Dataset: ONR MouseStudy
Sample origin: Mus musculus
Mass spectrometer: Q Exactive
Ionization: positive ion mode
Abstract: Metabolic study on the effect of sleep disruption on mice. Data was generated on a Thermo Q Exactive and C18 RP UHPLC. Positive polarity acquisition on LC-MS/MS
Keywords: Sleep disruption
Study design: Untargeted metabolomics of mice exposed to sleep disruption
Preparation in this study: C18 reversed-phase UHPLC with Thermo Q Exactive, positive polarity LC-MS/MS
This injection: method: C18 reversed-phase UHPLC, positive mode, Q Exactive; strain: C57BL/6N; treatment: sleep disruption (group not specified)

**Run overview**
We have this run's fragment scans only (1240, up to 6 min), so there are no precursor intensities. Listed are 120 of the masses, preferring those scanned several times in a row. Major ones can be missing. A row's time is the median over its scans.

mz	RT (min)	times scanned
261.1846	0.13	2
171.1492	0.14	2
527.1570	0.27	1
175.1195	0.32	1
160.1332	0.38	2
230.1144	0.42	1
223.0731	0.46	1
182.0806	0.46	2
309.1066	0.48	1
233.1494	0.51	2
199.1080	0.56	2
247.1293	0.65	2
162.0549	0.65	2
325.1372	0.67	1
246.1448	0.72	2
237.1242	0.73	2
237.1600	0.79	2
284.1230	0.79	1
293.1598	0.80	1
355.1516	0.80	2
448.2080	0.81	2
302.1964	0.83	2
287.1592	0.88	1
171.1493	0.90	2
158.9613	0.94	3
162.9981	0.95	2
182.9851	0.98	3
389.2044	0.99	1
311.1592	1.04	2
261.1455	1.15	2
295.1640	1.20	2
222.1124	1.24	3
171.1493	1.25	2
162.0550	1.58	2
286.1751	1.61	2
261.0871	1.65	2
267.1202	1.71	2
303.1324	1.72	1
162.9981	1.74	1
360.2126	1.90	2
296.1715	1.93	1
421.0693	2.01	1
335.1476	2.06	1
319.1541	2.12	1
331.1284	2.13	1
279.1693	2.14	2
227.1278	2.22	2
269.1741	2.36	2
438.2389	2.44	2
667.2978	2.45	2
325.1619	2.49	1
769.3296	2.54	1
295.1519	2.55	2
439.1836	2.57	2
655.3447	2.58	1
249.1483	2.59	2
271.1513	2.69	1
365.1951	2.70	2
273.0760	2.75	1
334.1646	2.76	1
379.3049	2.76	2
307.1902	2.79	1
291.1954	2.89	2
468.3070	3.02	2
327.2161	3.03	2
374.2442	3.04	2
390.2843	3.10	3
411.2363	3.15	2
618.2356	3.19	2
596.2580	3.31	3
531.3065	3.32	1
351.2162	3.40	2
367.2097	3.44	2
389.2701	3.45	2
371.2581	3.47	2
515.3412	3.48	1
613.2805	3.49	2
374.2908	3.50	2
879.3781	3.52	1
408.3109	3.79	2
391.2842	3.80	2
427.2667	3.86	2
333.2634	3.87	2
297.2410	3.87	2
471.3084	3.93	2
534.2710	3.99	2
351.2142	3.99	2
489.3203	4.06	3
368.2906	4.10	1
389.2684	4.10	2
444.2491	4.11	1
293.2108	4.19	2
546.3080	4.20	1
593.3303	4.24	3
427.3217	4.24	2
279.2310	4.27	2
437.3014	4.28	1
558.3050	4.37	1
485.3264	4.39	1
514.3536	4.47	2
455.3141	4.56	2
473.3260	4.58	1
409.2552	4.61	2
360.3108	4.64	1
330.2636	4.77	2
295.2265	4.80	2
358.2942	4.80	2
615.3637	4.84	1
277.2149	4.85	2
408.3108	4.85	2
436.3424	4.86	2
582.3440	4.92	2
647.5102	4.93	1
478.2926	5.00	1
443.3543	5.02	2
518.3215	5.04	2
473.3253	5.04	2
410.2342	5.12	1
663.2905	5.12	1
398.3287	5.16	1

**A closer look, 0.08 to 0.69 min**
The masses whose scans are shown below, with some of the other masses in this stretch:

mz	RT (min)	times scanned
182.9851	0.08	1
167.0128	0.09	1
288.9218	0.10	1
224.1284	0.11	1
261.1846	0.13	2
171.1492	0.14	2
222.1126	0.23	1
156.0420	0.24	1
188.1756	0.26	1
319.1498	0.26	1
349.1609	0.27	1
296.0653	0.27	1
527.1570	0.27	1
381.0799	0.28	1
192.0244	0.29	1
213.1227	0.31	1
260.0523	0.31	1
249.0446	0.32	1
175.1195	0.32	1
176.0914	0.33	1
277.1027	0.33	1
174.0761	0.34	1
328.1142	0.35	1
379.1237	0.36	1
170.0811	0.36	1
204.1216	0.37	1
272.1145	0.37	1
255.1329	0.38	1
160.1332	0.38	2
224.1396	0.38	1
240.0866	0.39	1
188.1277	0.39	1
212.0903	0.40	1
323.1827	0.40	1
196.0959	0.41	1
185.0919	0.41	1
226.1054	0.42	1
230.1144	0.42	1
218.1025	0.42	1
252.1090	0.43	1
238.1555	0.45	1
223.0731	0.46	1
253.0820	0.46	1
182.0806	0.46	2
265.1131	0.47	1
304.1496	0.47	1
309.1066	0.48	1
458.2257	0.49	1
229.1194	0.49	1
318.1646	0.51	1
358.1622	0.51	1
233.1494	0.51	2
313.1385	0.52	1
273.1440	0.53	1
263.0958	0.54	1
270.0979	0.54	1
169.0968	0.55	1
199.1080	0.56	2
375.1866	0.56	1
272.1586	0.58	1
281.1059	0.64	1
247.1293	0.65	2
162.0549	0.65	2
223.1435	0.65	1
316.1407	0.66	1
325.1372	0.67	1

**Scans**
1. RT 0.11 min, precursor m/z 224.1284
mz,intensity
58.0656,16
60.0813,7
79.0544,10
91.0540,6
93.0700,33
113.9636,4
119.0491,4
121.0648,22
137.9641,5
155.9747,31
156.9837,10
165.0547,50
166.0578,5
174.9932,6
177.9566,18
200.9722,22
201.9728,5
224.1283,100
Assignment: Composition C12H18NO3+; not identified further. Confidence 1.00.
Peak assignments: 224.1283 = precursor; 165.0547 = C9H9O3+ (C3H9N lost); 121.0648 = C8H9O+; 119.0491 = C8H7O+; 93.0700 = C7H9+; 91.0540 = C7H7+; 79.0544 = C6H7+; 60.0813 = C3H10N+; 58.0656 = C3H8N+

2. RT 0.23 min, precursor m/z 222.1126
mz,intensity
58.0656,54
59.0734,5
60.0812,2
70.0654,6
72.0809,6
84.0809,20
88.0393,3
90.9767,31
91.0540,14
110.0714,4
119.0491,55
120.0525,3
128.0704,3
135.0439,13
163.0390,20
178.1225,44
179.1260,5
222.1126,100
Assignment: Composition C12H16NO3+; not identified further. Confidence 1.00.
Possible structures for C12H16NO3 [M]+ (probability): C[N+](C)(C)CC(=O)c1ccc(C(=O)O)cc1 (in silico) 9%; C[N+](C)(C)C(C(=O)O)C(=O)c1ccccc1 (in silico) 7%; not listed 84%
Peak assignments: 222.1126 = precursor; 178.1225 = C11H16NO+ (CO2 lost); 163.0390 = C9H7O3+ (C3H9N lost); 135.0439 = C8H7O2+ (C4H9NO lost); 128.0704 = C6H10NO2+ (C6H6O lost); 119.0491 = C8H7O+; 91.0540 = C7H7+; 88.0393 = C3H6NO2+; 84.0809 = C5H10N+; 72.0809 = C4H10N+; 70.0654 = C4H8N+; 60.0812 = C3H10N+; 58.0656 = C3H8N+

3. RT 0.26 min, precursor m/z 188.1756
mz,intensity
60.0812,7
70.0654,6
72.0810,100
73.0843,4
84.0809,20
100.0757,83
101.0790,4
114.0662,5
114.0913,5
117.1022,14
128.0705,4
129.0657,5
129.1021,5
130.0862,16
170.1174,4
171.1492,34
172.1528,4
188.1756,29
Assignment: Putatively N1-Acetylspermidine (C9H21N3O, [M+H]+): CC(=O)NCCCNCCCCN. Compound class: Carboximidic acids and derivatives.
Peak assignments: 188.1756 = precursor; 171.1492 = C9H19N2O+ (NH3 lost); 129.1021 = C6H13N2O+ (*CNCCCNC(C)=O); 117.1022 = C5H13N2O+ (*NCCCNC(C)=O); 114.0913 = C6H12NO+ (C3H10N2 lost); 100.0757 = C5H10NO+ (*CCCNC(C)=O); 84.0809 = C5H10N+; 72.0810 = C4H10N+ (*CCCCN); 70.0654 = C4H8N+; 60.0812 = C3H10N+

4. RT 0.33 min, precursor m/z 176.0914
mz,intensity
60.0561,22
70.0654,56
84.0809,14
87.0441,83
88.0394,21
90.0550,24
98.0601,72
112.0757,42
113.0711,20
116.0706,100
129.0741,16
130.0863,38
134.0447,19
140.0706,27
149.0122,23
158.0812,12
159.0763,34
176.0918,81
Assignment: C7H14NO4+; most likely C7H13NO4 as [M+H]+. No structure assigned. Confidence 0.95. Likely class: Carboxylic acids and derivatives.
Possible structures for C7H13NO4 [M+H]+ (probability): Spermidic acid, O=C(O)CCCNCCC(=O)O 15%; CC(CC(=O)O)NC(C)C(=O)O 5%; not listed 80%
Peak assignments: 176.0918 = precursor; 158.0812 = C7H12NO3+ (H2O lost); 140.0706 = C7H10NO2+ (2 H2O lost); 134.0447 = C4H8NO4+ (C3H6 lost); 130.0863 = C6H12NO2+ (CH2O2 lost); 116.0706 = C5H10NO2+ (C2H4O2 lost); 112.0757 = C6H10NO+ (CH2O2 + H2O lost); 98.0601 = C5H8NO+ (C2H6O3 lost); 90.0550 = C3H8NO2+ (C4H6O2 lost); 88.0394 = C3H6NO2+ (C4H8O2 lost); 87.0441 = C4H7O2+ (C3H7NO2 lost); 84.0809 = C5H10N+ (C2H4O4 lost); 70.0654 = C4H8N+

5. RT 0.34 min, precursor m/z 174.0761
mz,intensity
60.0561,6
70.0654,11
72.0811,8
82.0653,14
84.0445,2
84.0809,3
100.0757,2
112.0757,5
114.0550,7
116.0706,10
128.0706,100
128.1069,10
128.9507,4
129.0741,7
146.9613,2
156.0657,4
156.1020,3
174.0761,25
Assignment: C7H12NO4+; most likely C7H11NO4 as [M+H]+. No structure assigned. Confidence 0.95. Likely class: Carboxylic acids and derivatives.
Possible structures for C7H11NO4 [M+H]+ (probability): 2,6-Piperidinedicarboxylic acid, O=C(O)C1CCCC(C(=O)O)N1 14%; not listed 86%
Peak assignments: 174.0761 = precursor; 128.0706 = C6H10NO2+ (CH2O2 lost); 116.0706 = C5H10NO2+ (C2H2O2 lost); 114.0550 = C5H8NO2+ (C2H4O2 lost); 112.0757 = C6H10NO+ (CH2O3 lost); 82.0653 = C5H8N+ (C2H4O4 lost); 72.0811 = C4H10N+; 70.0654 = C4H8N+

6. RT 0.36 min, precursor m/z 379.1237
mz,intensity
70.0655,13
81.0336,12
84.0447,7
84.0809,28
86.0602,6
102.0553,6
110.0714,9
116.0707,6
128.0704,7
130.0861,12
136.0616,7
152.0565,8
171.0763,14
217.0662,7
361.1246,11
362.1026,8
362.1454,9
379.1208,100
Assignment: Fragments with one fitting formula: 116.0707 C5H10NO2+, 102.0553 C4H8NO2+, 86.0602 C4H8NO+, 84.0809 C5H10N+, 84.0447 C4H6NO+, 70.0655 C4H8N+. Often a marker: 84.0809 (lysine or pipecolate immonium), 84.0447 (glutamate or glutamine fragment), 70.0655 (proline immonium); isomers are possible. No confident formula. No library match.

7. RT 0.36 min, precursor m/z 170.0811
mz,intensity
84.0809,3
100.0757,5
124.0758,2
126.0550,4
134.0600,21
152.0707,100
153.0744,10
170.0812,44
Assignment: Composition C8H12NO3+; not identified further. Confidence 1.00.
Peak assignments: 170.0812 = precursor; 152.0707 = C8H10NO2+ (H2O lost); 134.0600 = C8H8NO+ (2 H2O lost); 100.0757 = C5H10NO+ (C3H2O2 lost)

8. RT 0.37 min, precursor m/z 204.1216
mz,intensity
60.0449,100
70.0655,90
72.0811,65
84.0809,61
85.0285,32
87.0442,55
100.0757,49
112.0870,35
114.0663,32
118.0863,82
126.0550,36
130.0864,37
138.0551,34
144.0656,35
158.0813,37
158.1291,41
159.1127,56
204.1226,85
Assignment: Composition C9H18NO4+; not identified further. Confidence 0.92. Likely class: Carboxylic acids and derivatives.
Peak assignments: 204.1226 = precursor; 158.0813 = C7H12NO3+ (C2H6O lost); 144.0656 = C6H10NO3+ (C3H8O lost); 138.0551 = C7H8NO2+; 130.0864 = C6H12NO2+ (C3H6O2 lost); 126.0550 = C6H8NO2+; 118.0863 = C5H12NO2+ (C4H6O2 lost); 100.0757 = C5H10NO+; 87.0442 = C4H7O2+; 85.0285 = C4H5O2+; 84.0809 = C5H10N+; 72.0811 = C4H10N+; 70.0655 = C4H8N+; 60.0449 = C2H6NO+

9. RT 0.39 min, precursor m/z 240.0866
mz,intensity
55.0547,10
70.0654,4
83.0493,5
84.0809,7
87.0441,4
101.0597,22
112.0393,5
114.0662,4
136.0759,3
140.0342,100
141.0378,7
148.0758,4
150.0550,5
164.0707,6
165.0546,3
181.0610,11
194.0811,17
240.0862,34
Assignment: C11H14NO5+; most likely C11H13NO5 as [M+H]+. No structure assigned. Confidence 0.96. Likely class: Pyridines and derivatives.
Peak assignments: 240.0862 = precursor; 194.0811 = C10H12NO3+ (CH2O2 lost); 164.0707 = C9H10NO2+ (C2H4O3 lost); 150.0550 = C8H8NO2+ (C3H6O3 lost); 140.0342 = C6H6NO3+; 112.0393 = C5H6NO2+; 101.0597 = C5H9O2+; 87.0441 = C4H7O2+; 84.0809 = C5H10N+; 83.0493 = C5H7O+; 70.0654 = C4H8N+; 55.0547 = C4H7+

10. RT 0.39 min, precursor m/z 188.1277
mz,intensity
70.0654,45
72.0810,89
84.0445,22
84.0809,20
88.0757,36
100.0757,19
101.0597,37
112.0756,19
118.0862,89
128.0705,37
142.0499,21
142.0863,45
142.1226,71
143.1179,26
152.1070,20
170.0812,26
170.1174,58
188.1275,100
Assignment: Composition C9H18NO3+; not identified further. Confidence 0.99.
Peak assignments: 188.1275 = precursor; 170.1174 = C9H16NO2+ (H2O lost); 152.1070 = C9H14NO+ (2 H2O lost); 142.1226 = C8H16NO+ (CH2O2 lost); 142.0863 = C7H12NO2+ (C2H6O lost); 128.0705 = C6H10NO2+ (C3H8O lost); 118.0862 = C5H12NO2+ (C4H6O lost); 112.0756 = C6H10NO+ (C3H8O2 lost); 101.0597 = C5H9O2+ (C4H9NO lost); 100.0757 = C5H10NO+ (C4H8O2 lost); 88.0757 = C4H10NO+; 84.0809 = C5H10N+; 84.0445 = C4H6NO+; 72.0810 = C4H10N+; 70.0654 = C4H8N+

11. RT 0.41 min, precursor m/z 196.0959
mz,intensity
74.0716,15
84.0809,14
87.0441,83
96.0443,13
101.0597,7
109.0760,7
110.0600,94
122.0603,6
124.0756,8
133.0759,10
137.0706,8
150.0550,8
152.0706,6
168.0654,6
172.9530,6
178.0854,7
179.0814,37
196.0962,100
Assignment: Composition C10H14NO3+; not identified further. Confidence 0.99.
Peak assignments: 196.0962 = precursor; 178.0854 = C10H12NO2+ (H2O lost); 168.0654 = C8H10NO3+ (C2H4 lost); 152.0706 = C8H10NO2+ (C2H4O lost); 150.0550 = C8H8NO2+ (C2H6O lost); 124.0756 = C7H10NO+ (C3H4O2 lost); 122.0603 = C7H8NO+ (C3H6O2 lost); 110.0600 = C6H8NO+ (C4H6O2 lost); 101.0597 = C5H9O2+ (C5H5NO lost); 96.0443 = C5H6NO+; 87.0441 = C4H7O2+; 84.0809 = C5H10N+

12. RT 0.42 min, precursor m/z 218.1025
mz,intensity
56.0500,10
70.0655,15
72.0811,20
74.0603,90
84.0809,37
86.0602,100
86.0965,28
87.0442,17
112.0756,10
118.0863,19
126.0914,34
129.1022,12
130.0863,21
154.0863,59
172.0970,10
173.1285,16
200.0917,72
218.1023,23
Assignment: C9H16NO5+; most likely C9H15NO5 as [M+H]+. No structure assigned. Confidence 0.97.
Peak assignments: 218.1023 = precursor; 200.0917 = C9H14NO4+ (H2O lost); 172.0970 = C8H14NO3+ (CH2O2 lost); 154.0863 = C8H12NO2+ (CH2O2 + H2O lost); 130.0863 = C6H12NO2+ (C3H4O3 lost); 126.0914 = C7H12NO+ (C2H4O4 lost); 118.0863 = C5H12NO2+; 112.0756 = C6H10NO+; 87.0442 = C4H7O2+; 86.0965 = C5H12N+; 86.0602 = C4H8NO+; 84.0809 = C5H10N+; 74.0603 = C3H8NO+; 72.0811 = C4H10N+; 70.0655 = C4H8N+; 56.0500 = C3H6N+

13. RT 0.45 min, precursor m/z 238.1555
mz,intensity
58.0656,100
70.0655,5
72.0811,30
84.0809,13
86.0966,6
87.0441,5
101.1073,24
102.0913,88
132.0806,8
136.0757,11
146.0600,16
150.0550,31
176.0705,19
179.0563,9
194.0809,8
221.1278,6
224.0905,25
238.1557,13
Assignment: Composition C12H20N3O2+; not identified further. Confidence 0.95.
Peak assignments: 238.1557 = precursor; 221.1278 = C12H17N2O2+ (NH3 lost); 150.0550 = C8H8NO2+ (C4H12N2 lost); 146.0600 = C9H8NO+; 136.0757 = C8H10NO+; 132.0806 = C9H10N+; 102.0913 = C5H12NO+; 101.1073 = C5H13N2+; 87.0441 = C4H7O2+; 86.0966 = C5H12N+; 84.0809 = C5H10N+; 72.0811 = C4H10N+; 70.0655 = C4H8N+; 58.0656 = C3H8N+

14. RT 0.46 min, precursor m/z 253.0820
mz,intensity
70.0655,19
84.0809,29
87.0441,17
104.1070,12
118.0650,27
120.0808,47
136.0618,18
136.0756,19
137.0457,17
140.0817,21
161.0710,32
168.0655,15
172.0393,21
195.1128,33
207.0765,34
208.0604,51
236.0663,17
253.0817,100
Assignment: C11H13N2O5+; most likely C11H12N2O5 as [M+H]+. No structure assigned. Confidence 0.94.
Peak assignments: 253.0817 = precursor; 208.0604 = C10H10NO4+ (CH3NO lost); 207.0765 = C10H11N2O3+ (CH2O2 lost); 172.0393 = C10H6NO2+; 168.0655 = C8H10NO3+ (C3H3NO2 lost); 161.0710 = C9H9N2O+ (C2H4O4 lost); 137.0457 = C4H9O5+; 136.0756 = C8H10NO+; 120.0808 = C8H10N+; 118.0650 = C8H8N+; 87.0441 = C4H7O2+; 84.0809 = C5H10N+; 70.0655 = C4H8N+

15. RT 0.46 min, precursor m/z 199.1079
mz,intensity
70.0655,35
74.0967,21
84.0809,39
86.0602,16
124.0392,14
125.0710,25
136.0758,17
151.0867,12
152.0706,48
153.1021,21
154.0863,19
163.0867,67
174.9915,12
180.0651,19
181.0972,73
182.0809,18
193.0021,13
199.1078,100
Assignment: Composition C9H15N2O3+; not identified further. Confidence 0.99.
Peak assignments: 199.1078 = precursor; 182.0809 = C9H12NO3+ (NH3 lost); 181.0972 = C9H13N2O2+ (H2O lost); 163.0867 = C9H11N2O+ (2 H2O lost); 154.0863 = C8H12NO2+ (CH3NO lost); 153.1021 = C8H13N2O+ (CH2O2 lost); 152.0706 = C8H10NO2+ (CH5NO lost); 151.0867 = C8H11N2O+ (CH4O2 lost); 136.0758 = C8H10NO+ (CH5NO2 lost); 125.0710 = C6H9N2O+ (C3H6O2 lost); 124.0392 = C6H6NO2+ (C3H9NO lost); 86.0602 = C4H8NO+; 84.0809 = C5H10N+; 74.0967 = C4H12N+; 70.0655 = C4H8N+

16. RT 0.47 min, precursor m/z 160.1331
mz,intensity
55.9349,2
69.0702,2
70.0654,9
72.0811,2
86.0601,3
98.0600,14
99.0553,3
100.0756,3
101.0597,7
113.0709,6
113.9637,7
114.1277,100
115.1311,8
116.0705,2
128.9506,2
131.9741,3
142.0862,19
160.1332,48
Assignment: Composition C8H18NO2+; not identified further. Confidence 1.00. Likely class: Carboxylic acids and derivatives.
Peak assignments: 160.1332 = precursor; 114.1277 = C7H16N+ (CH2O2 lost); 101.0597 = C5H9O2+ (C3H9N lost); 98.0600 = C5H8NO+; 70.0654 = C4H8N+ (C4H10O2 lost)

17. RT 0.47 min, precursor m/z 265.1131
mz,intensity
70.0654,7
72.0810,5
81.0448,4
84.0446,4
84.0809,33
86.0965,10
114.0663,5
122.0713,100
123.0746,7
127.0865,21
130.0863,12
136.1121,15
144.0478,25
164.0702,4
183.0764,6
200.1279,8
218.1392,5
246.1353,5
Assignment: Composition C12H17N4OS+; not identified further. Confidence 1.00. Likely class: Diazines.
Peak assignments: 144.0478 = C6H10NOS+; 136.1121 = C9H14N+; 127.0865 = C6H11N2O+; 122.0713 = C6H8N3+; 114.0663 = C4H8N3O+; 86.0965 = C5H12N+; 84.0809 = C5H10N+; 81.0448 = C4H5N2+; 72.0810 = C4H10N+; 70.0654 = C4H8N+

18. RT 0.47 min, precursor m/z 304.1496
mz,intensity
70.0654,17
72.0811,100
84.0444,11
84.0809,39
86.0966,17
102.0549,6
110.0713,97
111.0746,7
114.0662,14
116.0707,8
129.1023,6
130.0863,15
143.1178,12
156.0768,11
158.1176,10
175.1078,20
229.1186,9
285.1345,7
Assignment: C12H22N3O6+; most likely C12H21N3O6 as [M+H]+. No structure assigned. Confidence 0.95.
Peak assignments: 229.1186 = C10H17N2O4+ (C2H5NO2 lost); 175.1078 = C7H15N2O3+; 158.1176 = C8H16NO2+; 156.0768 = C6H10N3O2+; 143.1178 = C7H15N2O+; 130.0863 = C6H12NO2+; 129.1023 = C6H13N2O+; 116.0707 = C5H10NO2+; 114.0662 = C4H8N3O+; 110.0713 = C5H8N3+; 102.0549 = C4H8NO2+; 86.0966 = C5H12N+; 84.0809 = C5H10N+; 84.0444 = C4H6NO+; 72.0811 = C4H10N+; 70.0654 = C4H8N+

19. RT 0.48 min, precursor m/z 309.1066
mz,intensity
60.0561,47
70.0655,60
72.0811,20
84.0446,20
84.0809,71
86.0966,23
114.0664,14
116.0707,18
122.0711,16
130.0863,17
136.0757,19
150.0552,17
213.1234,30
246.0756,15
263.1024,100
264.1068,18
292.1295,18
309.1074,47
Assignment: Tentative composition C12H18N2NaO6+. This ion alone may not settle the call. Confidence 0.88.
Peak assignments: 309.1074 = precursor; 246.0756 = C11H13NNaO4+ (CH5NO2 lost); 213.1234 = C10H17N2O3+ (C2HNaO3 lost); 150.0552 = C8H8NO2+; 136.0757 = C8H10NO+; 130.0863 = C6H12NO2+; 116.0707 = C5H10NO2+; 86.0966 = C5H12N+; 84.0809 = C5H10N+; 84.0446 = C4H6NO+; 72.0811 = C4H10N+; 70.0655 = C4H8N+

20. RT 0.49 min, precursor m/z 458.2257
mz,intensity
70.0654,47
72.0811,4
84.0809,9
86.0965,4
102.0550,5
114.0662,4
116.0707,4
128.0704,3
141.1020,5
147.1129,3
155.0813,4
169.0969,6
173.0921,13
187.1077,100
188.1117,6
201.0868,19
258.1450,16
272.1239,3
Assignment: C19H32N5O8+; most likely C19H31N5O8 as [M+H]+. No structure assigned. Confidence 0.99. Likely class: Polypeptides.
Peak assignments: 258.1450 = C11H20N3O4+; 201.0868 = C8H13N2O4+; 187.1077 = C8H15N2O3+; 173.0921 = C7H13N2O3+; 169.0969 = C8H13N2O2+; 155.0813 = C7H11N2O2+; 141.1020 = C7H13N2O+; 116.0707 = C5H10NO2+; 114.0662 = C4H8N3O+; 102.0550 = C4H8NO2+; 86.0965 = C5H12N+; 84.0809 = C5H10N+; 72.0811 = C4H10N+; 70.0654 = C4H8N+

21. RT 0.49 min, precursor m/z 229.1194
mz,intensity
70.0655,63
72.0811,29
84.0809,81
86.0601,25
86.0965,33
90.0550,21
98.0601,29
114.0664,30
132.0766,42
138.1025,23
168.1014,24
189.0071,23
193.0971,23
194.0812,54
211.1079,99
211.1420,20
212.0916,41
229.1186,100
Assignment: Composition C10H17N2O4+; not identified further. Confidence 0.99.
Peak assignments: 229.1186 = precursor; 212.0916 = C10H14NO4+ (NH3 lost); 211.1079 = C10H15N2O3+ (H2O lost); 194.0812 = C10H12NO3+ (H2O + NH3 lost); 193.0971 = C10H13N2O2+ (2 H2O lost); 168.1014 = C9H14NO2+ (CH3NO2 lost); 98.0601 = C5H8NO+; 90.0550 = C3H8NO2+; 86.0965 = C5H12N+; 86.0601 = C4H8NO+; 84.0809 = C5H10N+; 72.0811 = C4H10N+; 70.0655 = C4H8N+

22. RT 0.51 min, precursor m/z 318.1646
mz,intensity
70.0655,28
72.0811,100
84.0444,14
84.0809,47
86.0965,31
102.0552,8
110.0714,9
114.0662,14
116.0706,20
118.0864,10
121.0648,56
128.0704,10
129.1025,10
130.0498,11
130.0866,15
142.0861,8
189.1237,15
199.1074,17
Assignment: C13H24N3O6+; most likely C13H23N3O6 as [M+H]+. No structure assigned. Confidence 0.96.
Peak assignments: 199.1074 = C9H15N2O3+; 189.1237 = C8H17N2O3+; 142.0861 = C7H12NO2+; 130.0866 = C6H12NO2+; 130.0498 = C5H8NO3+; 129.1025 = C6H13N2O+; 128.0704 = C6H10NO2+; 121.0648 = C8H9O+; 118.0864 = C5H12NO2+; 116.0706 = C5H10NO2+; 114.0662 = C4H8N3O+; 110.0714 = C5H8N3+; 102.0552 = C4H8NO2+; 86.0965 = C5H12N+; 84.0809 = C5H10N+; 84.0444 = C4H6NO+; 72.0811 = C4H10N+; 70.0655 = C4H8N+

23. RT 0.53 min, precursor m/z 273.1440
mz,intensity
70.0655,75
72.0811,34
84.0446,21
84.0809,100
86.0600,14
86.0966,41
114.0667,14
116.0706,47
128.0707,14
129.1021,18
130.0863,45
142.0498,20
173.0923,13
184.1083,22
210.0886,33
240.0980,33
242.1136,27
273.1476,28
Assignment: C12H21N2O5+; most likely C12H20N2O5 as [M+H]+. No structure assigned. Confidence 0.96.
Possible structures for C12H20N2O5 [M+H]+ (probability): NCCCCC(NC(=O)CC=CCC(=O)O)C(=O)O (in silico) 14%; NC(CCCCNC(=O)CC=CCC(=O)O)C(=O)O (in silico) 4%; not listed 82%
Peak assignments: 273.1476 = precursor; 240.0980 = C12H16O5+•; 210.0886 = C11H14O4+•; 173.0923 = C7H13N2O3+; 142.0498 = C6H8NO3+; 130.0863 = C6H12NO2+; 129.1021 = C6H13N2O+; 128.0707 = C6H10NO2+; 116.0706 = C5H10NO2+; 86.0966 = C5H12N+; 86.0600 = C4H8NO+; 84.0809 = C5H10N+; 84.0446 = C4H6NO+; 72.0811 = C4H10N+; 70.0655 = C4H8N+

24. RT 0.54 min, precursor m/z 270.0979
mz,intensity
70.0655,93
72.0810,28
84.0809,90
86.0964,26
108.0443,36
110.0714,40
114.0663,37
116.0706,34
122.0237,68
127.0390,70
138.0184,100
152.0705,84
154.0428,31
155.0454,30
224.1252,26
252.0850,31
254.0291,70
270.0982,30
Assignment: Composition C12H16NO6+; not identified further. Confidence 0.98.
Peak assignments: 270.0982 = precursor; 252.0850 = C12H14NO5+ (H2O lost); 152.0705 = C8H10NO2+; 138.0184 = C6H4NO3+; 127.0390 = C6H7O3+; 122.0237 = C6H4NO2+; 116.0706 = C5H10NO2+; 108.0443 = C6H6NO+; 86.0964 = C5H12N+; 84.0809 = C5H10N+; 72.0810 = C4H10N+; 70.0655 = C4H8N+

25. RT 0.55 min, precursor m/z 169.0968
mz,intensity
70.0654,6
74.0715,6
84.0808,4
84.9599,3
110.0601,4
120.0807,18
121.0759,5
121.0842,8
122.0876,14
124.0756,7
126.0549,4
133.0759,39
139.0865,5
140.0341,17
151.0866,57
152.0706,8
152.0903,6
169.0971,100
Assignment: C8H13N2O2+; most likely C8H12N2O2 as [M+H]+. No structure assigned. Confidence 0.92.
Possible structures for C8H12N2O2 [M+H]+ (probability): 2-[5-(2-hydroxyethyl)pyrazin-2-yl]ethanol, OCCc1cnc(CCO)cn1 30%; 2-[3-(2-hydroxyethyl)pyrazin-2-yl]ethanol, OCCc1nccnc1CCO 11%; not listed 59%
Peak assignments: 169.0971 = precursor; 152.0706 = C8H10NO2+ (NH3 lost); 151.0866 = C8H11N2O+ (H2O lost); 139.0865 = C7H11N2O+ (CH2O lost); 133.0759 = C8H9N2+ (2 H2O lost); 126.0549 = C6H8NO2+ (C2H5N lost); 124.0756 = C7H10NO+ (CH3NO lost); 121.0759 = C7H9N2+ (CH4O2 lost); 110.0601 = C6H8NO+ (C2H5NO lost); 84.0808 = C5H10N+ (C3H3NO2 lost); 70.0654 = C4H8N+ (C4H5NO2 lost)

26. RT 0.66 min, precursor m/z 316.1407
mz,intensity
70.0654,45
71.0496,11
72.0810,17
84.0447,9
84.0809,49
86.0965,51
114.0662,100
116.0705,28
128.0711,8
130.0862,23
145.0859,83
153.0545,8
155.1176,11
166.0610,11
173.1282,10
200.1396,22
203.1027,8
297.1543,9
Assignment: Fragments with one fitting formula: 116.0705 C5H10NO2+, 86.0965 C5H12N+, 84.0809 C5H10N+, 84.0447 C4H6NO+, 72.0810 C4H10N+, 70.0654 C4H8N+. Often a marker: 86.0965 (leucine or isoleucine immonium), 84.0809 (lysine or pipecolate immonium), 70.0654 (proline immonium); isomers are possible. No confident formula. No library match.

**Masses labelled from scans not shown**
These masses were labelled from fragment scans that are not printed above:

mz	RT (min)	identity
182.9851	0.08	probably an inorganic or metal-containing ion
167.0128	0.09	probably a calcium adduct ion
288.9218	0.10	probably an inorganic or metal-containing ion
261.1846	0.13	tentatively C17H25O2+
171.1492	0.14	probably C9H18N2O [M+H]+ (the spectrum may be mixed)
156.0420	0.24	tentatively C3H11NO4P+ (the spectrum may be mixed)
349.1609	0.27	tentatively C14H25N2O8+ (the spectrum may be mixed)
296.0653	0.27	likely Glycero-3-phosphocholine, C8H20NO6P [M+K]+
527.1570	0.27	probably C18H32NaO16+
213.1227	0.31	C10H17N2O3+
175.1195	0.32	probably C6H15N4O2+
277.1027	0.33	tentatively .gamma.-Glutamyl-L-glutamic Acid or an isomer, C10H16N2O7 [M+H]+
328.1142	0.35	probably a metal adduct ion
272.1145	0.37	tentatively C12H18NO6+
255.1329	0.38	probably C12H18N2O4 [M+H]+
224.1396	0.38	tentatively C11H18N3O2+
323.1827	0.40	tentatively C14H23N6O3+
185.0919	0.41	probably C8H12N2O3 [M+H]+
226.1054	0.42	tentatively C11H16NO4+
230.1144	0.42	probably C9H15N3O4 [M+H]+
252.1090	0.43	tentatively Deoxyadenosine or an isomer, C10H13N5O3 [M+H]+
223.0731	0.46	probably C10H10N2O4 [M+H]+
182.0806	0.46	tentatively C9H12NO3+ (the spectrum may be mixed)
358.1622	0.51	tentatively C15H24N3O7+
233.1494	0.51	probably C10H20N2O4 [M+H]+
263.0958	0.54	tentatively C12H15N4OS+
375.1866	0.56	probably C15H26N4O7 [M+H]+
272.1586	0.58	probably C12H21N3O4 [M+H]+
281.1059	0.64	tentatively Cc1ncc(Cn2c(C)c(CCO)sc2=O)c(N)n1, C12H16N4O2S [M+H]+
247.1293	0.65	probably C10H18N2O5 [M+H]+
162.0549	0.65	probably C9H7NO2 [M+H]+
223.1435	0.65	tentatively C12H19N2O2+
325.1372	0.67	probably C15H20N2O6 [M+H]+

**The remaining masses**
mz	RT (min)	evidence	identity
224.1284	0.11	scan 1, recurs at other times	C12H18NO3+ (perhaps background, or a peak's tail)
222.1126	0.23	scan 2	C12H16NO3+
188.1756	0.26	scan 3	putatively N1-Acetylspermidine, C9H21N3O [M+H]+
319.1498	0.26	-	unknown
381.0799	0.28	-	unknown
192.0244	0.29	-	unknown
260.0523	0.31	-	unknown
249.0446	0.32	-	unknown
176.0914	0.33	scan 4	probably C7H13NO4 [M+H]+
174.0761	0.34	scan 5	probably C7H11NO4 [M+H]+
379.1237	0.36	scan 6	unknown
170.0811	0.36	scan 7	C8H12NO3+
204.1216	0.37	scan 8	C9H18NO4+
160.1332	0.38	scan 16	C8H18NO2+
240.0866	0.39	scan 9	probably C11H13NO5 [M+H]+
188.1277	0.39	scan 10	C9H18NO3+
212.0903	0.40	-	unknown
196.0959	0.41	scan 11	C10H14NO3+
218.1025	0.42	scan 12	probably C9H15NO5 [M+H]+
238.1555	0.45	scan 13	C12H20N3O2+
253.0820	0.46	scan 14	probably C11H12N2O5 [M+H]+
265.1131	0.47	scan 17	C12H17N4OS+
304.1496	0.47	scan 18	probably C12H21N3O6 [M+H]+
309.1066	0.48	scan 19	tentatively C12H18N2NaO6+
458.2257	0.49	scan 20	probably C19H31N5O8 [M+H]+
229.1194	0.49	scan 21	C10H17N2O4+
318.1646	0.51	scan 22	probably C13H23N3O6 [M+H]+
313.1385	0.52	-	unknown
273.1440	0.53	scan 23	probably C12H20N2O5 [M+H]+
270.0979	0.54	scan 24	C12H16NO6+
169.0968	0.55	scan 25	probably C8H12N2O2 [M+H]+
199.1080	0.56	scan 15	C9H15N2O3+
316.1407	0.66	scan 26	unknown